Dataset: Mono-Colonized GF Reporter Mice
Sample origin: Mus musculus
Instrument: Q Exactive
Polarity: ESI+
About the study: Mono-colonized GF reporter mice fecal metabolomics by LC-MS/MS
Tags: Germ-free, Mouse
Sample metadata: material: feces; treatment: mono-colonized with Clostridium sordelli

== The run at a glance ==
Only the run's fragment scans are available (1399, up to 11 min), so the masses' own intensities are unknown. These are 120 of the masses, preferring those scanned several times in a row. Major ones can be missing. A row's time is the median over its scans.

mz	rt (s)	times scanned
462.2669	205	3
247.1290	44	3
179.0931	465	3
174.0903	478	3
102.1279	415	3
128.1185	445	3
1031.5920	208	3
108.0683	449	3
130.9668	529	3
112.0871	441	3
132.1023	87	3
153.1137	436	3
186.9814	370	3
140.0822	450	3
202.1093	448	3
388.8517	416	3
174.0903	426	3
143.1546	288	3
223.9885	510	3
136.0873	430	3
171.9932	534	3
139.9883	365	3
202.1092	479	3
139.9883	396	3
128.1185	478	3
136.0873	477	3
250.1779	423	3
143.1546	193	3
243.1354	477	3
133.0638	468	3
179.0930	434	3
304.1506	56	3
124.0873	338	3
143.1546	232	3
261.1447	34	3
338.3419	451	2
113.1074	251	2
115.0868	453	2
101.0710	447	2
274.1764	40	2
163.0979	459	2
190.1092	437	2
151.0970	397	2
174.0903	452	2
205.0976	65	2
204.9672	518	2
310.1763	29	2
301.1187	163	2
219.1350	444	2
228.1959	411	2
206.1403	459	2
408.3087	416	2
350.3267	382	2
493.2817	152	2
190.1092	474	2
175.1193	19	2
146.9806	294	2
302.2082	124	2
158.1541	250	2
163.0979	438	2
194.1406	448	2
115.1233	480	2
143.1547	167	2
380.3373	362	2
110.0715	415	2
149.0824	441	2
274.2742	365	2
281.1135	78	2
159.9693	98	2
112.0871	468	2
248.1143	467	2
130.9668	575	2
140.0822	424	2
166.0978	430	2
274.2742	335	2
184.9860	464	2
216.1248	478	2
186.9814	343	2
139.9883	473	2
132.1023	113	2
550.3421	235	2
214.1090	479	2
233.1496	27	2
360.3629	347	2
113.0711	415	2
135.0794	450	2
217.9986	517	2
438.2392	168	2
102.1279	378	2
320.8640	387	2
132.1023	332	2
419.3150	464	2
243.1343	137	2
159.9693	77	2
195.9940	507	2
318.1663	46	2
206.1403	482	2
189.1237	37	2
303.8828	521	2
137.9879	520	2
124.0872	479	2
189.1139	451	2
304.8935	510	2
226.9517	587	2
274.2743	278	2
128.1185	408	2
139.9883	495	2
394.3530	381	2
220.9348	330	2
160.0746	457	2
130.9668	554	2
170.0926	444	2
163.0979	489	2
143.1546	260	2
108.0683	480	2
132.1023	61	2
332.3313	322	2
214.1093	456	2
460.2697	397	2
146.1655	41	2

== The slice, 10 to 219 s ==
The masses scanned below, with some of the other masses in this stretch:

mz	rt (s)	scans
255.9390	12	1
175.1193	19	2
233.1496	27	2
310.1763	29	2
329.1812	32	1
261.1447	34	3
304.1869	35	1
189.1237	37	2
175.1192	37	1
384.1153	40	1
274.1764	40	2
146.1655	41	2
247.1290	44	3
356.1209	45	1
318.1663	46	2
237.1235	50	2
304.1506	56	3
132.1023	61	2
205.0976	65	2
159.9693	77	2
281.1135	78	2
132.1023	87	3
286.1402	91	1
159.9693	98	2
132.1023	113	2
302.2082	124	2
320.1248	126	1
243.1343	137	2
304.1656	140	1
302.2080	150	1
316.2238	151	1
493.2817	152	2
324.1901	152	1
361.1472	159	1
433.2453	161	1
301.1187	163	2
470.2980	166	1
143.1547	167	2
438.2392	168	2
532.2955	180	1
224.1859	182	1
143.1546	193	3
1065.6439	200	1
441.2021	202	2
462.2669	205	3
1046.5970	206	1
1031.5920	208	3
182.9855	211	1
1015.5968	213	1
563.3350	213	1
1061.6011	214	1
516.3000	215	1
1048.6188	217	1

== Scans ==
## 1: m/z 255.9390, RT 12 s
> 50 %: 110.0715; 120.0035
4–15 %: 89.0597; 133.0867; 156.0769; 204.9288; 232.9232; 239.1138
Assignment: Reads as inorganic or metal-containing ion. This scan alone may not settle the call.

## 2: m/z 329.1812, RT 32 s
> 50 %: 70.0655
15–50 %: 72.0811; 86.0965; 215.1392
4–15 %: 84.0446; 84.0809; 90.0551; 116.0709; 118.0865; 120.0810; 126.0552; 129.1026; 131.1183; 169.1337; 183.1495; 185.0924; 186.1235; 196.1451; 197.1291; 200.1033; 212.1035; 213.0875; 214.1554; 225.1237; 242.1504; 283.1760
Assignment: C14H25N4O5+; most likely C14H24N4O5 as [M+H]+. No structure assigned.
Chance of each structure for C14H24N4O5 [M+H]+:
  Asn-Val-Pro, CC(C)C(NC(=O)C(N)CC(N)=O)C(=O)N1CCCC1C(=O)O, p=0.48
  not listed, p=0.52
Annotated peaks:
  283.1760: C13H23N4O3+ loss of CH2O2
  242.1504: C11H20N3O3+ loss of C3H5NO2
  225.1237: C11H17N2O3+
  215.1392: C10H19N2O3+
  214.1554: C10H20N3O2+
  213.0875: C9H13N2O4+
  212.1035: C9H14N3O3+
  200.1033: C8H14N3O3+
  197.1291: C10H17N2O2+
  196.1451: C10H18N3O+
  186.1235: C8H16N3O2+
  185.0924: C8H13N2O3+
  183.1495: C10H19N2O+
  169.1337: C9H17N2O+
  131.1183: C6H15N2O+
  129.1026: C6H13N2O+
  126.0552: C6H8NO2+
  120.0810: C8H10N+
  118.0865: C5H12NO2+
  116.0709: C5H10NO2+
  90.0551: C3H8NO2+
  86.0965: C5H12N+
  84.0809: C5H10N+
  84.0446: C4H6NO+
  72.0811: C4H10N+
  70.0655: C4H8N+

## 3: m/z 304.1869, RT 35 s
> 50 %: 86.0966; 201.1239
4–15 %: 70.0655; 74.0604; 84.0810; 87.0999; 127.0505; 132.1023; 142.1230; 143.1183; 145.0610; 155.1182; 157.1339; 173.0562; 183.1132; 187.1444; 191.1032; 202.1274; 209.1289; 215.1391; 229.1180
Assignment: C13H26N3O5+; most likely C13H25N3O5 as [M+H]+. No structure assigned.
Annotated peaks:
  229.1180: C10H17N2O4+ loss of C3H9NO
  215.1391: C10H19N2O3+ loss of C3H7NO2
  209.1289: C11H17N2O2+
  201.1239: C9H17N2O3+
  191.1032: C7H15N2O4+
  187.1444: C9H19N2O2+
  183.1132: C9H15N2O2+
  173.0562: C6H9N2O4+
  157.1339: C8H17N2O+
  155.1182: C8H15N2O+
  145.0610: C5H9N2O3+
  143.1183: C7H15N2O+
  142.1230: C8H16NO+
  132.1023: C6H14NO2+
  127.0505: C5H7N2O2+
  86.0966: C5H12N+
  84.0810: C5H10N+
  74.0604: C3H8NO+
  70.0655: C4H8N+

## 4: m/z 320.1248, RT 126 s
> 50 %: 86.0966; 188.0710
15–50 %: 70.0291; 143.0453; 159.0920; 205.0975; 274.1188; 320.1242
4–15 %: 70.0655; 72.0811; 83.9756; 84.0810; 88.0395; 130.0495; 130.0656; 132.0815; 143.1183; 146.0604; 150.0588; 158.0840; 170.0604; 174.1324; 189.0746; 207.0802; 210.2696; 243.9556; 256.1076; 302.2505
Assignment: C15H18N3O5+; most likely C15H17N3O5 as [M+H]+. No structure assigned. Likely class: Carboxylic acids and derivatives.
Chance of each structure for C15H17N3O5 [M+H]+:
  aspartyltryptophan, NC(CC(=O)O)C(=O)NC(Cc1c[nH]c2ccccc12)C(=O)O, p=0.44
  not listed, p=0.56
Annotated peaks:
  320.1242: precursor
  274.1188: C14H16N3O3+ loss of CH2O2
  256.1076: C14H14N3O2+ loss of CH2O2 + H2O
  205.0975: C11H13N2O2+
  188.0710: C11H10NO2+
  170.0604: C11H8NO+
  159.0920: C10H11N2+
  146.0604: C9H8NO+
  143.0453: C5H7N2O3+
  132.0815: C9H10N+
  130.0656: C9H8N+
  130.0495: C5H8NO3+
  88.0395: C3H6NO2+
  86.0966: C5H12N+
  84.0810: C5H10N+
  72.0811: C4H10N+
  70.0655: C4H8N+
  70.0291: C3H4NO+

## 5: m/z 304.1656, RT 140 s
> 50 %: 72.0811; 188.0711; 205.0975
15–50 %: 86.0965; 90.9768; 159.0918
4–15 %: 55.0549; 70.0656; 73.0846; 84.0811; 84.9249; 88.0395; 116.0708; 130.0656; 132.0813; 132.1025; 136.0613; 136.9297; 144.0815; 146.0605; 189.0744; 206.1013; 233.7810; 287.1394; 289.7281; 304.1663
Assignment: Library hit: Val-trp; C16H21N3O3; [M+H]+; CC(C)C(N)C(=O)NC(Cc1c[nH]c2ccccc12)C(=O)O.
Annotated peaks:
  304.1663: precursor
  287.1394: C16H19N2O3+ loss of NH3
  205.0975: C11H13N2O2+ (piece *NC(Cc1c[nH]c2ccccc12)C(=O)O)
  188.0711: C11H10NO2+ (piece *C(Cc1c[nH]c2ccccc12)C(=O)O)
  159.0918: C10H11N2+ tryptophan immonium
  146.0605: C9H8NO+
  144.0815: C10H10N+
  132.0813: C9H10N+ (piece *Cc1c[nH]c2ccccc12)
  130.0656: C9H8N+ indolylmethyl (quinolinium)
  116.0708: C5H10NO2+
  86.0965: C5H12N+
  84.0811: C5H10N+
  72.0811: C4H10N+ valine immonium
  70.0656: C4H8N+
  55.0549: C4H7+

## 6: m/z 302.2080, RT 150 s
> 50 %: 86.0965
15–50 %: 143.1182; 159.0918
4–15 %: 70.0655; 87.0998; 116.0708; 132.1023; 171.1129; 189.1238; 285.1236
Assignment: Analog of Leucylvaline (CC(C)CC(N)C(=O)NC(C(=O)O)C(C)C); mass difference +71.0371, +C3H5NO. Likely C14H27N3O4, observed as [M+H]+. The link is tentative.
Annotated peaks:
  189.1238: C8H17N2O3+
  143.1182: C7H15N2O+
  132.1023: C6H14NO2+
  116.0708: C5H10NO2+
  86.0965: C5H12N+
  70.0655: C4H8N+

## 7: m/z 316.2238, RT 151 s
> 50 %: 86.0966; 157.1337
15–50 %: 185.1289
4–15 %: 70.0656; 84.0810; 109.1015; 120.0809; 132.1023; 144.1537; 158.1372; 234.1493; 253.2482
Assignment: C15H30N3O4+; most likely C15H29N3O4 as [M+H]+. No structure assigned.
Chance of each structure for C15H29N3O4 [M+H]+:
  Ala-Ile-Ile, CCC(C)C(NC(=O)C(NC(=O)C(C)N)C(C)CC)C(=O)O, p=0.08
  Ala-Ile-Leu, CCC(C)C(NC(=O)C(C)N)C(=O)NC(CC(C)C)C(=O)O, p=0.06
  Ala-Leu-Ile, CCC(C)C(NC(=O)C(CC(C)C)NC(=O)C(C)N)C(=O)O, p=0.05
  Ala-Leu-Leu, CC(C)CC(NC(=O)C(CC(C)C)NC(=O)C(C)N)C(=O)O, p=0.03
  not listed, p=0.78
Annotated peaks:
  234.1493: C14H20NO2+
  185.1289: C9H17N2O2+
  157.1337: C8H17N2O+
  132.1023: C6H14NO2+
  120.0809: C8H10N+
  109.1015: C8H13+
  86.0966: C5H12N+
  84.0810: C5H10N+
  70.0656: C4H8N+

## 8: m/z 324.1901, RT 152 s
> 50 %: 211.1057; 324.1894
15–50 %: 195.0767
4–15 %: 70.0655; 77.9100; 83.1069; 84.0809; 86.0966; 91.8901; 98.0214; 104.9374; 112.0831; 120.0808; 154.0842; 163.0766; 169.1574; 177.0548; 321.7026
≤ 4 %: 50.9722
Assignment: Comes out with scan 6, and together they fit one molecule, C14H27N3O4, as [M+H]+ there and [M+Na]+ here. That would make the ion C14H27N3NaO4+.
Annotated peaks:
  324.1894: precursor
  211.1057: C8H16N2NaO3+
  177.0548: C10H9O3+
  163.0766: C10H11O2+
  154.0842: C6H13NNaO2+
  120.0808: C8H10N+
  98.0214: C2H5NNaO2+
  86.0966: C5H12N+
  84.0809: C5H10N+
  70.0655: C4H8N+

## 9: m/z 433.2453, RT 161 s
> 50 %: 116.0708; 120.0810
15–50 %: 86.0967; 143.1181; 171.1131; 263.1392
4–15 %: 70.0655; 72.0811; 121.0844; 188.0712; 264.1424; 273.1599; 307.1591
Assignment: C22H33N4O5+; most likely C22H32N4O5 as [M+H]+. No structure assigned.
Chance of each structure for C22H32N4O5 [M+H]+:
  CC(N)C(=O)NC(C(=O)NC(Cc1ccccc1)C(=O)N1CCCC1C(=O)O)C(C)C (in silico), p=0.14
  not listed, p=0.86
Annotated peaks:
  273.1599: C16H21N2O2+
  263.1392: C14H19N2O3+
  188.0712: C11H10NO2+
  171.1131: C8H15N2O2+
  143.1181: C7H15N2O+
  120.0810: C8H10N+
  116.0708: C5H10NO2+
  86.0967: C5H12N+
  72.0811: C4H10N+
  70.0655: C4H8N+

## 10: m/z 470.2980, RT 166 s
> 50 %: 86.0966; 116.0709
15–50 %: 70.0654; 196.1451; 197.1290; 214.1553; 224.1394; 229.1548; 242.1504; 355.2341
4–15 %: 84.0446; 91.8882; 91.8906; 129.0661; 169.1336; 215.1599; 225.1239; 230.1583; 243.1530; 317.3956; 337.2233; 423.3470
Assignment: C22H40N5O6+; most likely C22H39N5O6 as [M+H]+. No structure assigned.
Chance of each structure for C22H39N5O6 [M+H]+:
  Gln-Leu-Leu-Pro, CC(C)CC(NC(=O)C(N)CCC(N)=O)C(=O)NC(CC(C)C)C(=O)N1CCCC1C(=O)O, p=0.10
  not listed, p=0.90
Annotated peaks:
  355.2341: C17H31N4O4+
  337.2233: C17H29N4O3+
  242.1504: C11H20N3O3+
  229.1548: C11H21N2O3+
  225.1239: C11H17N2O3+
  224.1394: C11H18N3O2+
  214.1553: C10H20N3O2+
  197.1290: C10H17N2O2+
  196.1451: C10H18N3O+
  169.1336: C9H17N2O+
  129.0661: C5H9N2O2+
  116.0709: C5H10NO2+
  86.0966: C5H12N+
  84.0446: C4H6NO+
  70.0654: C4H8N+

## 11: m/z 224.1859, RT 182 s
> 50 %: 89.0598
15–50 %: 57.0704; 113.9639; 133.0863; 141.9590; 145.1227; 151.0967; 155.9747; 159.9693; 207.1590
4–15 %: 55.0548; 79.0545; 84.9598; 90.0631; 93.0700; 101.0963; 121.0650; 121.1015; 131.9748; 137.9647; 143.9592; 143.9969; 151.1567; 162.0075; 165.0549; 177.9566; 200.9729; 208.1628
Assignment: C10H22O4, seen as [M+NH4]+; assigned to Triethylene glycol monobutyl ether, CCCCOCCOCCOCCO.
Chance of each structure for C10H22O4 [M+NH4]+:
  Triethylene glycol monobutyl ether, CCCCOCCOCCOCCO, p=0.97
  not listed, p=0.03
Annotated peaks:
  207.1590: C10H23O4+ loss of NH3
  151.0967: C6H15O4+ (piece *OCCOCCOCCO)
  145.1227: C8H17O2+ (piece *CCOCCOCCCC)
  121.1015: C9H13+
  101.0963: C6H13O+ (piece *CCOCCCC)
  93.0700: C7H9+
  89.0598: C4H9O2+ (piece *CCOCCO)
  79.0545: C6H7+
  57.0704: C4H9+ (piece *CCCC)
  55.0548: C4H7+

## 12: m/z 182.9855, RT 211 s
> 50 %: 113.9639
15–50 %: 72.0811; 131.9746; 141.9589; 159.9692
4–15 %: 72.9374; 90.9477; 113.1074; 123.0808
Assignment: Probably not a sample metabolite as such: iron adduct ion, FeC5H7N2O2+.

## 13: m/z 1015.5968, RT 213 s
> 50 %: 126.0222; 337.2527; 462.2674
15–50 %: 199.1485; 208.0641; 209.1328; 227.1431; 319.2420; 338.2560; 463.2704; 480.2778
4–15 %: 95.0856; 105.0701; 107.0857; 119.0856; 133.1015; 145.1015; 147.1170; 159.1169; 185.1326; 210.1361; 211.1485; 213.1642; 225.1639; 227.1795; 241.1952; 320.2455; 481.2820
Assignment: Fragments with one fitting formula: 159.1169 C12H15+, 147.1170 C11H15+, 145.1015 C11H13+, 133.1015 C10H13+, 119.0856 C9H11+, 107.0857 C8H11+, 105.0701 C8H9+, 95.0856 C7H11+. No formula scored well. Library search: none.

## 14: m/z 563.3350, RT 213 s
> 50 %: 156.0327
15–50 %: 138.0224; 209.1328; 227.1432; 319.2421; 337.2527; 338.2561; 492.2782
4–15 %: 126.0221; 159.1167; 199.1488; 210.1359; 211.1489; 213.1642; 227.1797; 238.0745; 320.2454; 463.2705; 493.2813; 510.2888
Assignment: Likely CC(CCC(=O)NC(CO)CS(=O)(=O)O)C1CCC2C3C(O)CC4CC(O)CCC4(C)C3CC(O)C12C (C27H47NO8S, [M+NH4]+).
Chance of each structure for C27H47NO8S [M+NH4]+:
  CC(CCC(=O)NC(CO)CS(=O)(=O)O)C1CCC2C3C(O)CC4CC(O)CCC4(C)C3CC(O)C12C, p=0.70
  not listed, p=0.30
Annotated peaks:
  510.2888: C27H44NO6S+ loss of 2 H2O + NH3
  492.2782: C27H42NO5S+
  238.0745: C8H16NO5S+ (piece *C(C)CCC(=O)NC(CO)CS(=O)(=O)O)
  227.1797: C17H23+
  227.1432: C16H19O+
  213.1642: C16H21+
  211.1489: C16H19+
  199.1488: C15H19+
  159.1167: C12H15+
  156.0327: C3H10NO4S+
  138.0224: C3H8NO3S+
  126.0221: C2H8NO3S+

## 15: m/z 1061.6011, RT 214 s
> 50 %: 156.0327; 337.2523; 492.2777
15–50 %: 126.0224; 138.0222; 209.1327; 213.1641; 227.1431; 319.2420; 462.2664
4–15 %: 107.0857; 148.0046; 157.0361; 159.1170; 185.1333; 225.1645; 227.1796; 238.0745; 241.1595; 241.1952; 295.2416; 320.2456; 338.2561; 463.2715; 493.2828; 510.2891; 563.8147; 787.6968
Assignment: Fragments with one fitting formula: 159.1170 C12H15+, 107.0857 C8H11+. No formula scored well. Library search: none.

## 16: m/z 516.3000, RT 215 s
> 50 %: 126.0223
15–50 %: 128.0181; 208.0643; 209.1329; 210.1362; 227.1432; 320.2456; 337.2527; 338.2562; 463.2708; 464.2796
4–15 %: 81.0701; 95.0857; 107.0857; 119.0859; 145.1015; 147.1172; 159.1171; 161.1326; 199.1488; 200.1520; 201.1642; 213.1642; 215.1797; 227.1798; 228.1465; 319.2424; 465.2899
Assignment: [M+H]+ of C26H45NO7S; probably Taurocholic acid, CC(CCC(=O)NCCS(=O)(=O)O)C1CCC2C3C(O)CC4CC(O)CCC4(C)C3CC(O)C12C or a near isomer. Likely class: Steroids and steroid derivatives.
Chance of each structure for C26H45NO7S [M+H]+:
  Taurocholic acid, CC(CCC(=O)NCCS(=O)(=O)O)C1CCC2C3C(O)CC4CC(O)CCC4(C)C3CC(O)C12C, p=0.12
  CC(CCC(=O)NCCS(=O)(=O)O)C1CCC2C3(O)CCC4CC(O)CCC4(C)C3CC(O)C12C, p=0.11
  CC(CCC(=O)NCCS(=O)(=O)O)C1CCC2C3C(O)CC4CC(O)CCC4(C)C3C(O)CC12C, p=0.04
  not listed, p=0.73
Annotated peaks:
  337.2527: C24H33O+
  319.2424: C24H31+
  227.1798: C17H23+
  227.1432: C16H19O+
  215.1797: C16H23+
  213.1642: C16H21+
  209.1329: C16H17+
  208.0643: C7H14NO4S+
  201.1642: C15H21+
  199.1488: C15H19+
  161.1326: C12H17+
  159.1171: C12H15+
  147.1172: C11H15+
  145.1015: C11H13+
  126.0223: C2H8NO3S+
  119.0859: C9H11+
  107.0857: C8H11+
  95.0857: C7H11+
  81.0701: C6H9+

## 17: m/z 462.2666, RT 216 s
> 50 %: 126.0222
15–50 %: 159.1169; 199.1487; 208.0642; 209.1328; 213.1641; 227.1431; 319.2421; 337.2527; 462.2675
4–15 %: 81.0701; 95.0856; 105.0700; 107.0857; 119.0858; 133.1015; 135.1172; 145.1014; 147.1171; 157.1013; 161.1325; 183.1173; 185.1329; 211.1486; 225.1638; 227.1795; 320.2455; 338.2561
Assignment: Tentative composition C26H40NO4S+. Possibly formed in the source.
Annotated peaks:
  462.2675: precursor
  337.2527: C24H33O+
  319.2421: C24H31+
  227.1795: C17H23+
  227.1431: C16H19O+
  225.1638: C17H21+
  213.1641: C16H21+
  211.1486: C16H19+
  209.1328: C16H17+
  208.0642: C7H14NO4S+
  199.1487: C15H19+
  185.1329: C14H17+
  183.1173: C14H15+
  161.1325: C12H17+
  159.1169: C12H15+
  157.1013: C12H13+
  147.1171: C11H15+
  145.1014: C11H13+
  135.1172: C10H15+
  133.1015: C10H13+
  126.0222: C2H8NO3S+
  119.0858: C9H11+
  107.0857: C8H11+
  105.0700: C8H9+
  95.0856: C7H11+
  81.0701: C6H9+

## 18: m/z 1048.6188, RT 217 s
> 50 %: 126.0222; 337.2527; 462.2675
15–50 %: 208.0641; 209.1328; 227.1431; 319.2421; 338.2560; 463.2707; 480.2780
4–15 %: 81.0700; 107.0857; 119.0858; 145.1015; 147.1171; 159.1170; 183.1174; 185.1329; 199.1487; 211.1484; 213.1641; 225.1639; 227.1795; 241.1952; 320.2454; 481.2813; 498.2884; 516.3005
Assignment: Comes out with scan 16, and the two masses fit one molecule, C26H45NO7S, as [M+H]+ there and [2M+NH4]+ here. [2M+NH4]+ of C26H45NO7S; probably Taurocholic acid, CC(CCC(=O)NCCS(=O)(=O)O)C1CCC2C3C(O)CC4CC(O)CCC4(C)C3CC(O)C12C or a near isomer. Likely class: Steroids and steroid derivatives. This ion alone may not settle the call.
Annotated peaks:
  480.2780: C26H42NO5S+
  241.1952: C18H25+
  227.1795: C17H23+
  227.1431: C16H19O+
  225.1639: C17H21+
  213.1641: C16H21+
  211.1484: C16H19+
  208.0641: C7H14NO4S+
  199.1487: C15H19+
  185.1329: C14H17+
  183.1174: C14H15+
  159.1170: C12H15+
  147.1171: C11H15+
  145.1015: C11H13+
  126.0222: C2H8NO3S+
  119.0858: C9H11+
  107.0857: C8H11+
  81.0700: C6H9+

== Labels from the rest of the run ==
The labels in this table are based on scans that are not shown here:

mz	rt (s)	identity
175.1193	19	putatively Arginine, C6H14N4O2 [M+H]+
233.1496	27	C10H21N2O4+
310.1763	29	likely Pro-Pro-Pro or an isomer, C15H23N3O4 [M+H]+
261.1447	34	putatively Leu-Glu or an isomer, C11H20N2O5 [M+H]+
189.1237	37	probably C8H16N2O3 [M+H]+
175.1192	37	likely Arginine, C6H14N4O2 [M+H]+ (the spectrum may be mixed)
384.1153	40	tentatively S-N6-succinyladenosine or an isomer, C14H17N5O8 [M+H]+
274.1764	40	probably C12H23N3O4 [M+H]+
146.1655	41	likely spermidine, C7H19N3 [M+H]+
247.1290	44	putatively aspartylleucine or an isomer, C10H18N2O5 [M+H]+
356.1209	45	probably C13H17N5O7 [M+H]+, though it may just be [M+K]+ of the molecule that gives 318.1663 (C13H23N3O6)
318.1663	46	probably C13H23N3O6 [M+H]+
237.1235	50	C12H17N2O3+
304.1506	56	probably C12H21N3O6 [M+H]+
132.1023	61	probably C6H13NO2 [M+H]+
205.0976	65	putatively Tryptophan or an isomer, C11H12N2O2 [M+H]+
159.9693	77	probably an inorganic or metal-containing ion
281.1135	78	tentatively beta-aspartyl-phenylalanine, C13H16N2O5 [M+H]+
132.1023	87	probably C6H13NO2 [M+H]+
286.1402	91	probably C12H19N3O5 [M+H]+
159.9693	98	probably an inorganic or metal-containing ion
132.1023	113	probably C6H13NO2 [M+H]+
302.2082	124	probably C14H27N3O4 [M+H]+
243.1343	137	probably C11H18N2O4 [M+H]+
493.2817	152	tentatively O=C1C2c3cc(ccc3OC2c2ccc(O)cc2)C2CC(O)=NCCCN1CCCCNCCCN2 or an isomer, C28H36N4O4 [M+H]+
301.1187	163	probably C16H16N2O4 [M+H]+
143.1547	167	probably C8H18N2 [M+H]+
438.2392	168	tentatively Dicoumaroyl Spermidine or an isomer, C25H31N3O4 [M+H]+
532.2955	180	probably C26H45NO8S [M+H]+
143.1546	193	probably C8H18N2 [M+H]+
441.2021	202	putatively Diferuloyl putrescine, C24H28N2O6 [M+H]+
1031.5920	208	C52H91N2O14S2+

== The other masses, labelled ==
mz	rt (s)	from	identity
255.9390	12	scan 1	probably an inorganic or metal-containing ion
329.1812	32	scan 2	probably C14H24N4O5 [M+H]+
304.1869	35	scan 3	probably C13H25N3O5 [M+H]+
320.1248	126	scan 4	probably C15H17N3O5 [M+H]+
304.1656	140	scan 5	putatively Val-trp, C16H21N3O3 [M+H]+
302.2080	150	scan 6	probably C14H27N3O4 [M+H]+
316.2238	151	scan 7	probably C15H29N3O4 [M+H]+
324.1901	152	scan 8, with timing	probably [M+Na]+ of the molecule that gives 302.2080 (C14H27N3O4)
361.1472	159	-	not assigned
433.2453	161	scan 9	probably C22H32N4O5 [M+H]+
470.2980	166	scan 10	probably C22H39N5O6 [M+H]+
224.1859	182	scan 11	Triethylene glycol monobutyl ether, C10H22O4 [M+NH4]+, usually a lab contaminant
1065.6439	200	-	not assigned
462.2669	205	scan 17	tentatively C26H40NO4S+
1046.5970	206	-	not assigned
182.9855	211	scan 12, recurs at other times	probably an iron adduct ion (perhaps background, or a peak's tail)
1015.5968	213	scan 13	not assigned
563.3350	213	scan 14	likely CC(CCC(=O)NC(CO)CS(=O)(=O)O)C1CCC2C3C(O)CC4CC(O)CCC4(C)C3CC(O)C12C, C27H47NO8S [M+NH4]+
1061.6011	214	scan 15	not assigned
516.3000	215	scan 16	likely Taurocholic acid or an isomer, C26H45NO7S [M+H]+
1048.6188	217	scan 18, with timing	probably [2M+NH4]+ of the molecule that gives 516.3000 (likely Taurocholic acid or an isomer)

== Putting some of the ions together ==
- At 150 s, 2 masses probably come from one molecule, C14H27N3O4: 302.2080 [M+H]+ and 324.1901 [M+Na]+.
- At 215 s, 2 masses probably come from one molecule, likely Taurocholic acid or an isomer (C26H45NO7S): 516.3000 [M+H]+ and 1048.6188 [2M+NH4]+.